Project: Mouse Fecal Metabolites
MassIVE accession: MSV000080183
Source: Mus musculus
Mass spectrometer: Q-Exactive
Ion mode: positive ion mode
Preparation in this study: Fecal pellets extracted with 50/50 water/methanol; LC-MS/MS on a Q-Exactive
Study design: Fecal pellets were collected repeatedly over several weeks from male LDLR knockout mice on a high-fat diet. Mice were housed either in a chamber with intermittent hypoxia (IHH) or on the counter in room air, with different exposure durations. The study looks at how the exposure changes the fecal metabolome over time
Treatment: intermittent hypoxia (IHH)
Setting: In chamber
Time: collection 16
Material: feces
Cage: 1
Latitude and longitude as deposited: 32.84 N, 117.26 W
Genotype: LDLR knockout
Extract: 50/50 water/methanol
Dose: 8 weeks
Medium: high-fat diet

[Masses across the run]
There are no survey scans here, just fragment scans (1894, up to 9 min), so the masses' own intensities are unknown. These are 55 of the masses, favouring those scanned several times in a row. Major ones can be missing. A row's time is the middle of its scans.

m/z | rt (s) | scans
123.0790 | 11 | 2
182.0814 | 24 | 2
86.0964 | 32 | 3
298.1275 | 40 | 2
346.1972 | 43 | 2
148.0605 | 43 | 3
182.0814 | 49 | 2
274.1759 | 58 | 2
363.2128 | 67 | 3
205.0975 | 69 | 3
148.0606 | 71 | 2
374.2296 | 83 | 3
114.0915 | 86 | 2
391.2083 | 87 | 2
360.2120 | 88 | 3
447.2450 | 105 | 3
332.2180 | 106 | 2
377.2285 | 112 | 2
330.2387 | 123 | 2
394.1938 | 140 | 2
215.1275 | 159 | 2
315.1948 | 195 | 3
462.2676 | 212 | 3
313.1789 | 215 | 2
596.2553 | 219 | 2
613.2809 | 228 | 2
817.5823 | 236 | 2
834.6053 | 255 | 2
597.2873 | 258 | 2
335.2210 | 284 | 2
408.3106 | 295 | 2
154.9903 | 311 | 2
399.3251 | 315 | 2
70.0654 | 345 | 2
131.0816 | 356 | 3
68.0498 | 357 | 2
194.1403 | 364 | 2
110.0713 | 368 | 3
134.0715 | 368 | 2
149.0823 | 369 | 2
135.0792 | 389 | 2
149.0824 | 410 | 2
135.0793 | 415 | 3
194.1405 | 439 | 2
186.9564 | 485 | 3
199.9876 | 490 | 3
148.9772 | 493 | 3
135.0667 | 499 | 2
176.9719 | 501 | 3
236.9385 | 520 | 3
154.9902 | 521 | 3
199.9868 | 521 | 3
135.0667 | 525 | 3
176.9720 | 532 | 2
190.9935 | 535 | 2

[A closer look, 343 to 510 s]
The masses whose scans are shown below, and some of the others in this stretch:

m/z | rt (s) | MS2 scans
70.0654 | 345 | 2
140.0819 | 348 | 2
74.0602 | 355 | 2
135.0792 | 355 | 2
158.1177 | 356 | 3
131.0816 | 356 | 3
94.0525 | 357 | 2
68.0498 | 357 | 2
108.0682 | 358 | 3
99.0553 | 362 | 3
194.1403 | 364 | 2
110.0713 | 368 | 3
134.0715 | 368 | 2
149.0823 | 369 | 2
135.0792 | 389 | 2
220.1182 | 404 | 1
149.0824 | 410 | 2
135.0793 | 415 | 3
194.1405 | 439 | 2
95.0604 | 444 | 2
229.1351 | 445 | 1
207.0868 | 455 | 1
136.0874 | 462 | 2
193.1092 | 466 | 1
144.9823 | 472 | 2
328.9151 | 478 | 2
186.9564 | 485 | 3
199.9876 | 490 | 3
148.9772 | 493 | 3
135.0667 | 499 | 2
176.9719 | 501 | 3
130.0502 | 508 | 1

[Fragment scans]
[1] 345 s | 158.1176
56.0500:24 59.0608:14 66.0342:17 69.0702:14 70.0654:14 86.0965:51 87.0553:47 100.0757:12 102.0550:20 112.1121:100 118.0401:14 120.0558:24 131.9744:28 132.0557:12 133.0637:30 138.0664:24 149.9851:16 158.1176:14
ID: Likely formula C8H15NO2 ([M+H]+, ion C8H16NO2+).
Assigned peaks: m/z 56.0500 C3H6N+; m/z 66.0342 C4H4N+; m/z 69.0702 C5H9+ (loss of C3H7NO2); m/z 70.0654 C4H8N+ (loss of C4H8O2); m/z 86.0965 C5H12N+ (loss of C3H4O2); m/z 100.0757 C5H10NO+ (loss of C3H6O); m/z 102.0550 C4H8NO2+ (loss of C4H8); m/z 112.1121 C7H14N+ (loss of CH2O2); m/z 158.1176 C8H16NO2+ precursor
Ranked candidates for C8H15NO2 [M+H]+: 2-methyl-4-(2-methylpropyl)-1,3-oxazolidin-5-one, CC(C)CC1NC(C)OC1=O: 19%; other: 81%

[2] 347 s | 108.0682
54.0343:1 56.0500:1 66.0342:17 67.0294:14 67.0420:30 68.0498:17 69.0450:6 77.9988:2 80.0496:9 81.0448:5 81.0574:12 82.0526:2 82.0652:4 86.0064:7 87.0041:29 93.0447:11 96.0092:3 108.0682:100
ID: Losses from the precursor: HCN to 81.0574. Fragments with one fitting formula: 93.0447 C5H5N2+, 81.0448 C4H5N2+, 80.0496 C5H6N+, 69.0450 C3H5N2+, 68.0498 C4H6N+, 67.0294 C3H3N2+, 66.0342 C4H4N+. No confident formula. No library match.

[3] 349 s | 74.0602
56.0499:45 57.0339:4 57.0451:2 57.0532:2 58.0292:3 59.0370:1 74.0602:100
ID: Likely formula C3H7NO ([M+H]+, ion C3H8NO+).
Assigned peaks: m/z 56.0499 C3H6N+ (loss of H2O); m/z 57.0339 C3H5O+ (loss of NH3); m/z 58.0292 C2H4NO+ (loss of CH4); m/z 74.0602 C3H8NO+ precursor
Ranked candidates for C3H7NO [M+H]+: Aminoacetone, CC(=O)CN: 42%; Acetone oxime, CC(C)=NO: 6%; N-Methylacetamide, CNC(C)=O: 3%; 3-Aminopropanal, NCCC=O: 3%; other: 46%

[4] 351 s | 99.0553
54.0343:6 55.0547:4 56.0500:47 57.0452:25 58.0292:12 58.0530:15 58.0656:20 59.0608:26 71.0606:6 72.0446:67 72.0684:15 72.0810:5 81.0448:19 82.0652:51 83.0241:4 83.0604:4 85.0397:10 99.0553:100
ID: Likely formula C4H6N2O ([M+H]+, ion C4H7N2O+).
Assigned peaks: m/z 54.0343 C3H4N+ (loss of CH3NO); m/z 56.0500 C3H6N+ (loss of HNCO); m/z 57.0452 C2H5N2+ (loss of C2H2O); m/z 58.0292 C2H4NO+ (loss of C2H3N); m/z 71.0606 C3H7N2+ (loss of CO); m/z 72.0446 C3H6NO+ (loss of HCN); m/z 81.0448 C4H5N2+ (loss of H2O); m/z 83.0241 C3H3N2O+ (loss of CH4); m/z 85.0397 C3H5N2O+ (loss of CH2); m/z 99.0553 C4H7N2O+ precursor

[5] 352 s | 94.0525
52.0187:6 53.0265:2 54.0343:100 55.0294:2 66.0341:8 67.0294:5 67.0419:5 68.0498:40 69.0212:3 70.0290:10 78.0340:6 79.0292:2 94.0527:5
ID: Fragments with one fitting formula: 78.0340 C5H4N+, 67.0294 C3H3N2+, 66.0341 C4H4N+, 54.0343 C3H4N+, 52.0187 C3H2N+. No confident formula. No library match.

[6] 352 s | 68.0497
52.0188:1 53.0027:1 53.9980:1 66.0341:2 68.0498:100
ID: Likely formula C4H5N ([M+H]+, ion C4H6N+).

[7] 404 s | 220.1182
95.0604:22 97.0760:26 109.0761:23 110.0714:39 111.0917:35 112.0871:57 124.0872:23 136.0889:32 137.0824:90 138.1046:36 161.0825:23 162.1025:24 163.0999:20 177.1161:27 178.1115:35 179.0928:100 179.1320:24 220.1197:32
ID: Ion formula probably C10H14N5O+.
Assigned peaks: m/z 95.0604 C5H7N2+; m/z 97.0760 C5H9N2+; m/z 109.0761 C6H9N2+; m/z 110.0714 C5H8N3+; m/z 111.0917 C6H11N2+; m/z 112.0871 C5H10N3+; m/z 124.0872 C6H10N3+ (loss of C4H4N2O); m/z 137.0824 C6H9N4+ (loss of C4H5NO); m/z 161.0825 C8H9N4+ (loss of C2H5NO); m/z 162.1025 C9H12N3+ (loss of CH2N2O); m/z 179.0928 C8H11N4O+ (loss of C2H3N); m/z 220.1197 C10H14N5O+ precursor

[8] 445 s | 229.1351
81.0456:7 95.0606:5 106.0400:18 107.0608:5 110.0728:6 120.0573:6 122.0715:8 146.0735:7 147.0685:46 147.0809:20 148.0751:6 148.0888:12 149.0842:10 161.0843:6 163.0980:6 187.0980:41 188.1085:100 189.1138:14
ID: Fragments with one fitting formula: 95.0606 C5H7N2+, 81.0456 C4H5N2+. No confident formula. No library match.

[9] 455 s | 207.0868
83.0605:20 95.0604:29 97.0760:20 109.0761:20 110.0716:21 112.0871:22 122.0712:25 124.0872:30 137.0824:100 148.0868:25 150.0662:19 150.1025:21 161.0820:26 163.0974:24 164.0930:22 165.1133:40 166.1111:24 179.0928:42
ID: Ion formula probably C9H11N4O2+. The call may need more than this one scan.
Assigned peaks: m/z 83.0605 C4H7N2+; m/z 95.0604 C5H7N2+; m/z 97.0760 C5H9N2+; m/z 109.0761 C6H9N2+ (loss of C3H2N2O2); m/z 110.0716 C5H8N3+ (loss of C4H3NO2); m/z 122.0712 C6H8N3+ (loss of C3H3NO2); m/z 124.0872 C6H10N3+ (loss of C3HNO2); m/z 137.0824 C6H9N4+ (loss of C3H2O2); m/z 148.0868 C8H10N3+ (loss of CHNO2); m/z 150.0662 C7H8N3O+ (loss of C2H3NO); m/z 161.0820 C8H9N4+ (loss of CH2O2); m/z 163.0974 C8H11N4+ (loss of CO2); m/z 179.0928 C8H11N4O+ (loss of CO)

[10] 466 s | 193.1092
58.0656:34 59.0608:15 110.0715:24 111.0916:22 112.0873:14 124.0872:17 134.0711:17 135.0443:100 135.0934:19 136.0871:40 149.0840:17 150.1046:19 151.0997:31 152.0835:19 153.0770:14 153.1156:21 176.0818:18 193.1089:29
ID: Ion formula probably C9H13N4O+. The call may need more than this one scan.

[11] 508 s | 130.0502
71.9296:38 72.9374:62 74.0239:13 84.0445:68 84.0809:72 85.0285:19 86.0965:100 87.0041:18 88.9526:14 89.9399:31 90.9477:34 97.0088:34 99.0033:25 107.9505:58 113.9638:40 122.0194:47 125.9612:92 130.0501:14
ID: Ion formula probably C5H8NO3+. This scan alone may not settle the call. Much of the strong signal is not assigned to this ion.

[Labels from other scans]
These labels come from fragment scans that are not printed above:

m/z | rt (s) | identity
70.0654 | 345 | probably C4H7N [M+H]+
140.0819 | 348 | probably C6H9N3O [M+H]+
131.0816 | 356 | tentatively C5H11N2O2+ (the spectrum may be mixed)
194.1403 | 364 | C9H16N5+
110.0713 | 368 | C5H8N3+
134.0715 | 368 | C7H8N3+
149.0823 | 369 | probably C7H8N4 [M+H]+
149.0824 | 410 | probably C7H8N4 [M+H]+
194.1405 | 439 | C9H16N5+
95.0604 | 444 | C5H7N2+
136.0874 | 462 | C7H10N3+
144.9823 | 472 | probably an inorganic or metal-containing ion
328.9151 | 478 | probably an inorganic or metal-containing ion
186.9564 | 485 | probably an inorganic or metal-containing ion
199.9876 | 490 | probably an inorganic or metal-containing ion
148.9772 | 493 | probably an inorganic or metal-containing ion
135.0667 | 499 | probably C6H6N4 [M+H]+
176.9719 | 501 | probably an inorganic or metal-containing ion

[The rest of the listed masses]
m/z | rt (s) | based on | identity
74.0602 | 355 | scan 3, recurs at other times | probably C3H7NO [M+H]+ (perhaps background, or a peak's tail)
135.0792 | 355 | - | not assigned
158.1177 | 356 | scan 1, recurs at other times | probably C8H15NO2 [M+H]+ (perhaps background, or a peak's tail)
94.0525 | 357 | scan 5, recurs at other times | not assigned (perhaps background, or a peak's tail)
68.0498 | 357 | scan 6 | probably C4H5N [M+H]+
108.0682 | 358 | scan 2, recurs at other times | not assigned (perhaps background, or a peak's tail)
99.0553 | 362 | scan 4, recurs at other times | probably C4H6N2O [M+H]+ (perhaps background, or a peak's tail)
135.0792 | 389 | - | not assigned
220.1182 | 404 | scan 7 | tentatively C10H14N5O+
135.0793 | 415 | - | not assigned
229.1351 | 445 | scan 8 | not assigned
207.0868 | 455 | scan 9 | tentatively C9H11N4O2+
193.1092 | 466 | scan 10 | tentatively C9H13N4O+
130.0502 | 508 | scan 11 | tentatively C5H8NO3+ (the spectrum may be mixed)